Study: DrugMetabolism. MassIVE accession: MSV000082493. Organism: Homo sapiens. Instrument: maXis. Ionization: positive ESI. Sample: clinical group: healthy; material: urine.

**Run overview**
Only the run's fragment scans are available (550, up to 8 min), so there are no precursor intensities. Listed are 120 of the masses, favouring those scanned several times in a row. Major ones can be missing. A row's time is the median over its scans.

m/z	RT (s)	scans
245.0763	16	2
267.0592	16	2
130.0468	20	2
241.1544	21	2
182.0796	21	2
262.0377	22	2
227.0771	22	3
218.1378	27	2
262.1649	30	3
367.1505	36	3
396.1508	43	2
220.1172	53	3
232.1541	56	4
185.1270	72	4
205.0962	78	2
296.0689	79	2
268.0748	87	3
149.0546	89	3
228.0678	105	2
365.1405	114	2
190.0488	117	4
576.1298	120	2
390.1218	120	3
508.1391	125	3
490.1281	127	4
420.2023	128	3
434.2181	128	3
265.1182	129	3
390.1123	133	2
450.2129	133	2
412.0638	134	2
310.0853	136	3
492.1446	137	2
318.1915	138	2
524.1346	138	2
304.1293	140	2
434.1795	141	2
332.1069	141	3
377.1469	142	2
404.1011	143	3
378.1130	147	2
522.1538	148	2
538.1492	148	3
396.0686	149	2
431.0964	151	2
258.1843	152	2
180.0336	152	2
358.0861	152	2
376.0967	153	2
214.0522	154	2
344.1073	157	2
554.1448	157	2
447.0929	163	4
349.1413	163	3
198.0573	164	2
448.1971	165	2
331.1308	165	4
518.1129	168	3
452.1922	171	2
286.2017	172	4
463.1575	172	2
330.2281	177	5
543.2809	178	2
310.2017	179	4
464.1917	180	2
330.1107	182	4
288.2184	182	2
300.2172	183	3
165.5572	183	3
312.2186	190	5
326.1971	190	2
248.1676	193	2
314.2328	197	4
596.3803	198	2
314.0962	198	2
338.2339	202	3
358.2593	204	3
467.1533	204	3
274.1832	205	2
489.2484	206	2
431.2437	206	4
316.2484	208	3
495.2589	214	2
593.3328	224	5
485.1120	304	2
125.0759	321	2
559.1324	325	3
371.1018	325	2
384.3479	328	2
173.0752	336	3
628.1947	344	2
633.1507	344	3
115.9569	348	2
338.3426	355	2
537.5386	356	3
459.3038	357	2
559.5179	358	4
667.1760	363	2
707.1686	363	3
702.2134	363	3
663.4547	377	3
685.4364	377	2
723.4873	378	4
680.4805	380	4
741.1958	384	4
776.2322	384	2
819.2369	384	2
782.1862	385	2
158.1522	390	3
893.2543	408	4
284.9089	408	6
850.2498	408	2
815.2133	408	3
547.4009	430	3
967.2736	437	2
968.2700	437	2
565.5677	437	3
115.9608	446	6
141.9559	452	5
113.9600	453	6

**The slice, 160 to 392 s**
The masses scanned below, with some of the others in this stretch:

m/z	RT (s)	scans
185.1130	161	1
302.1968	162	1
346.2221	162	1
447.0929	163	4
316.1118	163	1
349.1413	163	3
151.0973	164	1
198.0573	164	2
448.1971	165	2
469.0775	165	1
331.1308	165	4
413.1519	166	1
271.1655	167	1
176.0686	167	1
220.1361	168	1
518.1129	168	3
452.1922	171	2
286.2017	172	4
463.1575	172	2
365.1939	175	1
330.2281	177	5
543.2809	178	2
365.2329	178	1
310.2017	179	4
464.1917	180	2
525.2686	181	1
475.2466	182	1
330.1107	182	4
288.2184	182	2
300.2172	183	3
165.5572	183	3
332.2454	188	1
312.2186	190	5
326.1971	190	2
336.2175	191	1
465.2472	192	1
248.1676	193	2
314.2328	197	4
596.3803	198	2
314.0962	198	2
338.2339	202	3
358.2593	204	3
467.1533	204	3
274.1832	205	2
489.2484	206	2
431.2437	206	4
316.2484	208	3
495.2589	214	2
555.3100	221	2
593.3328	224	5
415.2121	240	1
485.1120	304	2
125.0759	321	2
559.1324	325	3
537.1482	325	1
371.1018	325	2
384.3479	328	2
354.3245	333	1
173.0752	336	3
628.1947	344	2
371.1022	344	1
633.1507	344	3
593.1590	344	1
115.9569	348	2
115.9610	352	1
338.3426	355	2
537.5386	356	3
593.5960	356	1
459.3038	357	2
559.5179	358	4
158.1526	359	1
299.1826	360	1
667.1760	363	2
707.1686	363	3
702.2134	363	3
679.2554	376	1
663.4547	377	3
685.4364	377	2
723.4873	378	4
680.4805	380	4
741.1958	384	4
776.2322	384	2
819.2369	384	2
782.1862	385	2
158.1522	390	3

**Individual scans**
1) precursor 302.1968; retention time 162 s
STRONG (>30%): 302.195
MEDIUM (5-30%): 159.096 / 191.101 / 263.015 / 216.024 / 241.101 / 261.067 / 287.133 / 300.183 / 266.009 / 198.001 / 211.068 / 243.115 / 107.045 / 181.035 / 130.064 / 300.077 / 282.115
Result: Best ion formula, uncertain: C15H28NO5+. This scan alone may not settle the call.

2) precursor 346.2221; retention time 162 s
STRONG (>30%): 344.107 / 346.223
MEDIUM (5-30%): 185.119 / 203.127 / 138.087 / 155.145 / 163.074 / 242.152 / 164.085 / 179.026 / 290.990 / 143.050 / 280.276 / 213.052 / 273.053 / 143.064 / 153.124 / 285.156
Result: Composition C17H32NO6+; not identified further. This scan alone may not settle the call.

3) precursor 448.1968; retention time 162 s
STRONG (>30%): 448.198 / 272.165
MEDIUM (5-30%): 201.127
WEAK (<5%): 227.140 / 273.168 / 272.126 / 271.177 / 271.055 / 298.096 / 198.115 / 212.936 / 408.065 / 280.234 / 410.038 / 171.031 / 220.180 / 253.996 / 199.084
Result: Best ion formula, uncertain: C23H30NO8+. This scan alone may not settle the call. Confidence 0.77.
Assigned peaks:
448.198: C23H30NO8+ (precursor)
272.165: C17H22NO2+ (loss of C6H8O6)
272.126: C16H18NO3+ (loss of C7H12O5)
227.140: C16H19O+
201.127: C14H17O+

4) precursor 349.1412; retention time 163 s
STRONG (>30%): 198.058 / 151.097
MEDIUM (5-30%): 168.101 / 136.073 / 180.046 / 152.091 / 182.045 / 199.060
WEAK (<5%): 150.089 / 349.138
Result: Best ion formula, uncertain: C20H22NaO4+. Another ion of the same compound would help confirm this. Much of the strong signal is not assigned to this ion.

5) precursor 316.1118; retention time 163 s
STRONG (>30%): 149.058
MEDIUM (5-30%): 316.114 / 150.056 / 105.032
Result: Ion C16H18N3O2S+, likely [M+H]+ of C16H17N3O2S; structure open. Confidence 0.88. Class: Benzimidazoles. This scan alone may not settle the call.
Assigned peaks:
150.056: C5H12NO2S+ (loss of C11H6N2)
149.058: C9H9O2+ (loss of C7H9N3S)

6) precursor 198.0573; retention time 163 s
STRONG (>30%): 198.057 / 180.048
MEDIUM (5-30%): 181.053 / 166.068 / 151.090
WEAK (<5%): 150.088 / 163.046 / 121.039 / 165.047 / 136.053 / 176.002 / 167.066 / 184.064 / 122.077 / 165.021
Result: Best ion formula, uncertain: C9H12NO2S+. Confidence 0.50.
Assigned peaks:
198.057: C9H12NO2S+ (precursor)
180.048: C9H10NOS+ (loss of H2O)

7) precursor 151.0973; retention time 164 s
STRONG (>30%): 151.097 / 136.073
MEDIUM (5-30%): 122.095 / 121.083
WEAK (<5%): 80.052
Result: Best ion formula, uncertain: C7H11N4+. Confidence 0.63.

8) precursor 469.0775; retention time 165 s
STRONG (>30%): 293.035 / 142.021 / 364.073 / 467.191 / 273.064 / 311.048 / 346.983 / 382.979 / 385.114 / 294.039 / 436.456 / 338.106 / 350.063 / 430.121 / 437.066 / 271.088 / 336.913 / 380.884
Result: Composition C21H18NaO11+; not identified further. Another ion of the same compound would help confirm this.

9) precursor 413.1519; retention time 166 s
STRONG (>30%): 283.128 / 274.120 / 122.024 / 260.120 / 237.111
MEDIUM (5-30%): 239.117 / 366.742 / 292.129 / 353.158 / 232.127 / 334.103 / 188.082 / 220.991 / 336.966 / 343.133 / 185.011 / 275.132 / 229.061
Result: Ranked ion formulas (unconfirmed): C22H25N2O4S+ 0.34. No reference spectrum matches.

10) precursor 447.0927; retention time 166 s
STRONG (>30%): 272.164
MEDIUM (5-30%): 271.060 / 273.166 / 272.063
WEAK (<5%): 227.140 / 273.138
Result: Composition C21H19O11+; not identified further. This scan alone may not settle the call. Much of the strong signal is not assigned to this ion.

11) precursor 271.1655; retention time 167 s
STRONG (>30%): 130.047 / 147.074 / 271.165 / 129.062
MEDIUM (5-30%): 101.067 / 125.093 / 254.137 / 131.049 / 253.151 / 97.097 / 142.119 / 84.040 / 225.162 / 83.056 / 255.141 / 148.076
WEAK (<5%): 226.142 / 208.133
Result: Composition C13H23N2O4+; not identified further. This scan alone may not settle the call.

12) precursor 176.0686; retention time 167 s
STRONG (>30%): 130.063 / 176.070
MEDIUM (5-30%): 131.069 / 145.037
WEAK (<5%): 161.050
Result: Composition C10H10NO2+; not identified further. This scan alone may not settle the call.

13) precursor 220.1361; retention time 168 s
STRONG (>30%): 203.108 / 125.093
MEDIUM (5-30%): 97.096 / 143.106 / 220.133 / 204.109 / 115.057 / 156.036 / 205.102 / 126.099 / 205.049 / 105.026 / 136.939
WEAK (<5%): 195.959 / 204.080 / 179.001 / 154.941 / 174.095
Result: Best ion formula, uncertain: C10H22NO2S+. Another ion of the same compound would help confirm this. Confidence 0.66.
Assigned peaks:
203.108: C10H19O2S+ (loss of NH3)
174.095: C8H16NOS+ (loss of C2H6O)
143.106: C8H15O2+ (loss of C2H7NS)
115.057: C6H11S+ (loss of C4H11NO2)

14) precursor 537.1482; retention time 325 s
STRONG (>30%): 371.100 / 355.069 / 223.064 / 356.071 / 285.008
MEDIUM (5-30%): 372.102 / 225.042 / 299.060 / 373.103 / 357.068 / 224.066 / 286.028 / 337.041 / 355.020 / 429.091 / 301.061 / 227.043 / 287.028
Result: Reads as siloxane background ion. Confidence 0.95.

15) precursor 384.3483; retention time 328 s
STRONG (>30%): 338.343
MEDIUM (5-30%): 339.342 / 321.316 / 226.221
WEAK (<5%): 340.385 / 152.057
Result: Composition C23H46NO3+; not identified further. This scan alone may not settle the call. Confidence 0.93.
Assigned peaks:
338.343: C22H44NO+ (loss of CH2O2)
321.316: C22H41O+ (loss of CH5NO2)

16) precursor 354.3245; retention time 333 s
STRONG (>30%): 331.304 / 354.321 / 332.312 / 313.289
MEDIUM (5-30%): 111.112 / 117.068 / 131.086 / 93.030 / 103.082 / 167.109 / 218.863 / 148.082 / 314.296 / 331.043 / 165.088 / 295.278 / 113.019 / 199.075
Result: Small ions: 131.086 C10H11+. No formula scored well. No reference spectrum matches.

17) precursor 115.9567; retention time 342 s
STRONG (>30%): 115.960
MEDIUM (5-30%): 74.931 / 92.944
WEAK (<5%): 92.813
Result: Reads as inorganic or metal-containing ion. Confidence 0.80.

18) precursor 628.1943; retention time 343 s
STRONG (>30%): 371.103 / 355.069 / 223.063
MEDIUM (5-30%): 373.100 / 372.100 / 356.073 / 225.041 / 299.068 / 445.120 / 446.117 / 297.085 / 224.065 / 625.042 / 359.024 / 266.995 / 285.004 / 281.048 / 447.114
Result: Reads as siloxane background ion. Confidence 0.95.

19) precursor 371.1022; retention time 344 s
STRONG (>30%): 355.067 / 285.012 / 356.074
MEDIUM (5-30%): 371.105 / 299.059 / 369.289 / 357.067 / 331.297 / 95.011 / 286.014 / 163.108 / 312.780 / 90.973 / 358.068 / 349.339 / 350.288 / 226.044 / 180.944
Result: Best ion formula, uncertain: C27H15O2+. May be an in-source fragment. Much of the strong signal is not assigned to this ion.

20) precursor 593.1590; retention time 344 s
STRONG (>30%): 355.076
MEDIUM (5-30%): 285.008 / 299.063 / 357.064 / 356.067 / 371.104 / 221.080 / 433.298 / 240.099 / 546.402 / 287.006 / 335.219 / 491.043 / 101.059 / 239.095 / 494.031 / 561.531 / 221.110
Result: Reads as siloxane background ion. This scan alone may not settle the call. Confidence 0.93.

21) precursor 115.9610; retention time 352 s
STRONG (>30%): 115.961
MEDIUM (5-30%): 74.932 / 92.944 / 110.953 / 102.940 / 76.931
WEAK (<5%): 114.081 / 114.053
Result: Reads as inorganic or metal-containing ion. This scan alone may not settle the call. Confidence 0.77.

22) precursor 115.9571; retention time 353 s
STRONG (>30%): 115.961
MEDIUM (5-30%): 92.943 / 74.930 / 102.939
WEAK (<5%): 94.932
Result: Reads as inorganic or metal-containing ion. This scan alone may not settle the call. Confidence 0.77.

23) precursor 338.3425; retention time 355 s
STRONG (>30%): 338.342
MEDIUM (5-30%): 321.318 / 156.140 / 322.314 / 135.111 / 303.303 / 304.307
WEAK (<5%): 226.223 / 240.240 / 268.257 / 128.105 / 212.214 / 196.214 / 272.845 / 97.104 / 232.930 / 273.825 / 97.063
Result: Best ion formula, uncertain: C22H44NO+.

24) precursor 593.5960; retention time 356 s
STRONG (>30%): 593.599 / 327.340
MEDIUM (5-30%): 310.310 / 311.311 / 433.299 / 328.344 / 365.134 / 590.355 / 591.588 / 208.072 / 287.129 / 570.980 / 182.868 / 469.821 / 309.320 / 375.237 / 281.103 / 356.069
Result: Best ion formula, uncertain: C38H77N2O2+.

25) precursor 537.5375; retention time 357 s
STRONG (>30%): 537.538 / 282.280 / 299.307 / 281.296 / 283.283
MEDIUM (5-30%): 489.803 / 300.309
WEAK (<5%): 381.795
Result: [M+H]+ of C34H68N2O2; a weak lead is N-[2-(hexadecanoylamino)ethyl]hexadecanamide, CCCCCCCCCCCCCCCC(=O)NCCNC(=O)CCCCCCCCCCCCCCC or something close to it. Confidence 0.62. Class: Fatty Acyls.
Assigned peaks:
537.538: C34H69N2O2+ (precursor)
299.307: C18H39N2O+
282.280: C18H36NO+
281.296: C18H37N2+

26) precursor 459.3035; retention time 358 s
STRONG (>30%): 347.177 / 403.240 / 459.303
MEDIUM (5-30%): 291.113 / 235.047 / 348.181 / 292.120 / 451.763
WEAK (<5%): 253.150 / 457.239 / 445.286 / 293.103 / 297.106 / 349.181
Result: Ion C28H44O3P+, likely [M+H]+ of C28H43O3P; structure open. Confidence 0.86. Class: Benzene and substituted derivatives.
Assigned peaks:
459.303: C28H44O3P+ (precursor)
445.286: C27H42O3P+ (loss of CH2)
403.240: C24H36O3P+ (loss of C4H8)
347.177: C20H28O3P+ (loss of C8H16)
291.113: C16H20O3P+ (loss of C12H24)
Chance of each structure for C28H43O3P [M+H]+:
bis(2,4-ditert-butylphenyl) hydrogen phosphite, CC(C)(C)c1ccc(OP(O)Oc2ccc(C(C)(C)C)cc2C(C)(C)C)c(C(C)(C)C)c1: 49%
bis(3,5-ditert-butylphenyl) hydrogen phosphite, CC(C)(C)c1cc(OP(O)Oc2cc(C(C)(C)C)cc(C(C)(C)C)c2)cc(C(C)(C)C)c1: 3%
bis(3,4-ditert-butylphenyl) hydrogen phosphite, CC(C)(C)c1ccc(OP(O)Oc2ccc(C(C)(C)C)c(C(C)(C)C)c2)cc1C(C)(C)C: 3%
something else: 45%

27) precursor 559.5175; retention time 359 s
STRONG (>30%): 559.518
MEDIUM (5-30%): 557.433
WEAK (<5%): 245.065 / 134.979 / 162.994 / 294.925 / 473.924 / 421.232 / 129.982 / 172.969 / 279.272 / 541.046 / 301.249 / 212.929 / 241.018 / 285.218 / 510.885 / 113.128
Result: Appears at about the same time as scan 25, and the two masses fit one molecule, C34H68N2O2, as [M+H]+ there and [M+Na]+ here. That would make the ion C34H68N2NaO2+.

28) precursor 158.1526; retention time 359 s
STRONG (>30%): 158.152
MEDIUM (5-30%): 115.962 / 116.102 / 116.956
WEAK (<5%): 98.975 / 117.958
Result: Best ion formula, uncertain: C9H20NO+. This scan alone may not settle the call.

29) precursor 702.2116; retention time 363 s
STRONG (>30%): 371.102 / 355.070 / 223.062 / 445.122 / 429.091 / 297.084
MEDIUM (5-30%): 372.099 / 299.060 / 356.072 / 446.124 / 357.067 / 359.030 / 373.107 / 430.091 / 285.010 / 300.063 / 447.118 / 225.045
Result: Reads as siloxane background ion. Confidence 0.95.

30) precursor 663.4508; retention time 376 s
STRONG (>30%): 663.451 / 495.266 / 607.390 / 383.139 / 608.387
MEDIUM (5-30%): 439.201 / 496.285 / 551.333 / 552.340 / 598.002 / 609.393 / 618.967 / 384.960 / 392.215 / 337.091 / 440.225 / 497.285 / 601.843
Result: Ion C42H64O4P+, likely [M+H]+ of C42H63O4P; structure open.

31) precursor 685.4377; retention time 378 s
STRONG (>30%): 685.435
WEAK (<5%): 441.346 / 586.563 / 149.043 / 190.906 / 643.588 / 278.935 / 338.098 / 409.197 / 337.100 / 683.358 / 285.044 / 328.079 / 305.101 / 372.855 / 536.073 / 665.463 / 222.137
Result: Elutes with scan 30, and the two masses fit one molecule, C42H63O4P, as [M+H]+ there and [M+Na]+ here. That would make the ion C42H63NaO4P+.

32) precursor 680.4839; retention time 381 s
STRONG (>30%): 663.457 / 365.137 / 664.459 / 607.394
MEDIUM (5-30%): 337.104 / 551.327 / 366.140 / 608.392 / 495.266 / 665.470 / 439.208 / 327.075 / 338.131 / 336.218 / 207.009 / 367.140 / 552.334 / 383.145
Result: Appears at about the same time as scan 30, and together they fit one molecule, C42H63O4P, as [M+H]+ there and [M+NH4]+ here. Likely Tris(2,4-di-tert-butylphenyl)phosphate, CC(C)(C)c1ccc(OP(=O)(Oc2ccc(C(C)(C)C)cc2C(C)(C)C)Oc2ccc(C(C)(C)C)cc2C(C)(C)C)c(C(C)(C)C)c1 (C42H63O4P, [M+NH4]+). This scan alone may not settle the call. Confidence 0.71.
Assigned peaks:
663.457: C42H64O4P+ (loss of NH3)
607.394: C38H56O4P+ (loss of C4H11N)
551.327: C34H48O4P+ (loss of C8H19N)
495.266: C30H40O4P+ (loss of C12H27N)
327.075: C18H16O4P+
Chance of each structure for C42H63O4P [M+NH4]+:
Tris(2,4-di-tert-butylphenyl)phosphate, CC(C)(C)c1ccc(OP(=O)(Oc2ccc(C(C)(C)C)cc2C(C)(C)C)Oc2ccc(C(C)(C)C)cc2C(C)(C)C)c(C(C)(C)C)c1: 71%
something else: 29%

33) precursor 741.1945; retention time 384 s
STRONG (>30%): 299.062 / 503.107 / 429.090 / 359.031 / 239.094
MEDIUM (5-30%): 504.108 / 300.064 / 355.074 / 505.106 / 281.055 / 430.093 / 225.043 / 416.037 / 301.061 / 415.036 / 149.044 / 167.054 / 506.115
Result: Reads as siloxane background ion. Confidence 0.95.

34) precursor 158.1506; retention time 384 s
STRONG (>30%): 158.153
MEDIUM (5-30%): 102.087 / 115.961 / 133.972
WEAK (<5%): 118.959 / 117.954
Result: Reads as inorganic or metal-containing ion. This scan alone may not settle the call. Confidence 0.72.

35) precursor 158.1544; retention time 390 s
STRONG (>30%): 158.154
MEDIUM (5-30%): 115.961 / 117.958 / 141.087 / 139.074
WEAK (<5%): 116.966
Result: Reads as inorganic or metal-containing ion. This scan alone may not settle the call. Confidence 0.74.

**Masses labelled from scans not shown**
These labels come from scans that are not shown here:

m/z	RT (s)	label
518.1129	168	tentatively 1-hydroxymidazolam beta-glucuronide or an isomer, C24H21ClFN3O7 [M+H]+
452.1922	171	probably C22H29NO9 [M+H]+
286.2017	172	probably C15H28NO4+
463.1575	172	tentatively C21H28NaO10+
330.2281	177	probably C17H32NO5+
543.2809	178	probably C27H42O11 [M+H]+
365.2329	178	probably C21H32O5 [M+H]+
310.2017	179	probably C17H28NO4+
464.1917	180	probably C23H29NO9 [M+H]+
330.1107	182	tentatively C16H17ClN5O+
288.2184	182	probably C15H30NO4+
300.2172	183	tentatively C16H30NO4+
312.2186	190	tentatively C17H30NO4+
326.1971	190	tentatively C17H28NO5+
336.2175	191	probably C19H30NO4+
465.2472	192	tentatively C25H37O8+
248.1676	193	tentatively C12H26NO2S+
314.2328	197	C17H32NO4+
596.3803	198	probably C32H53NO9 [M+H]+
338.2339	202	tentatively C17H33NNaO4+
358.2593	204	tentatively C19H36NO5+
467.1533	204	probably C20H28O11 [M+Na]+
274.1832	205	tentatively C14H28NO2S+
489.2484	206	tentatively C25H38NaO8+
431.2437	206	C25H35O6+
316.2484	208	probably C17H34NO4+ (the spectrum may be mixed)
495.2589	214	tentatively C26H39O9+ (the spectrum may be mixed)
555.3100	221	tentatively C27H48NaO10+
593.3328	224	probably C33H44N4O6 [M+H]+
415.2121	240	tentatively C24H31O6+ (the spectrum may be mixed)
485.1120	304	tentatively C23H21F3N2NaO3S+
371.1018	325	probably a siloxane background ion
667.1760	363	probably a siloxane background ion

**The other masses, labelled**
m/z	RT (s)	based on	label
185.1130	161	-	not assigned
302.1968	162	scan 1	tentatively C15H28NO5+
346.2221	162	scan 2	probably C17H32NO6+
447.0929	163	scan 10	probably C21H19O11+ (the spectrum may be mixed)
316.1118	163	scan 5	probably C16H17N3O2S [M+H]+
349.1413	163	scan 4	tentatively C20H22NaO4+ (the spectrum may be mixed)
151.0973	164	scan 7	tentatively C7H11N4+
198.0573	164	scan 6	tentatively C9H12NO2S+
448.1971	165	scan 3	tentatively C23H30NO8+
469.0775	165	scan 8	probably C21H18NaO11+
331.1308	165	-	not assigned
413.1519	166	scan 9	not assigned
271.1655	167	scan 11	probably C13H23N2O4+
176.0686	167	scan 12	probably C10H10NO2+
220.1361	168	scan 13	tentatively C10H22NO2S+
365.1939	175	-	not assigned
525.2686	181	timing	probably [M+H-H2O]+ of the molecule that gives 543.2809 (C27H42O11)
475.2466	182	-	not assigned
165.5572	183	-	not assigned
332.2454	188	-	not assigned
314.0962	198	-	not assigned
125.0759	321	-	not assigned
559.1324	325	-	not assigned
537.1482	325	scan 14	probably a siloxane background ion
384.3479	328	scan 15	probably C23H46NO3+
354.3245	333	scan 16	not assigned
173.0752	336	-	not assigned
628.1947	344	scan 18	probably a siloxane background ion
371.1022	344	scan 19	tentatively C27H15O2+ (the spectrum may be mixed)
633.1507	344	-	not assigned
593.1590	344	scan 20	probably a siloxane background ion
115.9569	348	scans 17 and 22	probably an inorganic or metal-containing ion
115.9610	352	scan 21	probably an inorganic or metal-containing ion
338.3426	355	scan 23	tentatively C22H44NO+
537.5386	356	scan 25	tentatively N-[2-(hexadecanoylamino)ethyl]hexadecanamide or an isomer, C34H68N2O2 [M+H]+, usually a lab contaminant
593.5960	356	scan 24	tentatively C38H77N2O2+
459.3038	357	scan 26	probably C28H43O3P [M+H]+
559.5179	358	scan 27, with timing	probably [M+Na]+ of the molecule that gives 537.5386 (tentatively N-[2-(hexadecanoylamino)ethyl]hexadecanamide or an isomer), usually a lab contaminant
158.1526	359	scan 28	tentatively C9H20NO+
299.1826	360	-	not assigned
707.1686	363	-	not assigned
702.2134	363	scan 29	probably a siloxane background ion
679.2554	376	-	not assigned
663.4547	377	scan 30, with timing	probably [M+H]+ of the molecule that gives 680.4805 (likely Tris(2,4-di-tert-butylphenyl)phosphate), usually a lab contaminant
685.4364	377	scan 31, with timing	probably [M+Na]+ of the molecule that gives 680.4805 (likely Tris(2,4-di-tert-butylphenyl)phosphate), usually a lab contaminant
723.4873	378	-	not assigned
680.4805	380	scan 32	likely Tris(2,4-di-tert-butylphenyl)phosphate, C42H63O4P [M+NH4]+, usually a lab contaminant
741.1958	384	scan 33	probably a siloxane background ion
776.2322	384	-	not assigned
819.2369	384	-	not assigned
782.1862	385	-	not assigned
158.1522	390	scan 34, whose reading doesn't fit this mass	not assigned

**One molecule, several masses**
- At 178 s, 2 masses probably come from one molecule, C27H42O11: 543.2809 [M+H]+ and 525.2686 [M+H-H2O]+.
- At 356 s, 2 masses probably come from one molecule, tentatively N-[2-(hexadecanoylamino)ethyl]hexadecanamide or an isomer (C34H68N2O2), usually a lab contaminant: 537.5386 [M+H]+ and 559.5179 [M+Na]+.
- At 380 s, 3 masses probably come from one molecule, likely Tris(2,4-di-tert-butylphenyl)phosphate (C42H63O4P), usually a lab contaminant: 680.4805 [M+NH4]+, 663.4547 [M+H]+ and 685.4364 [M+Na]+.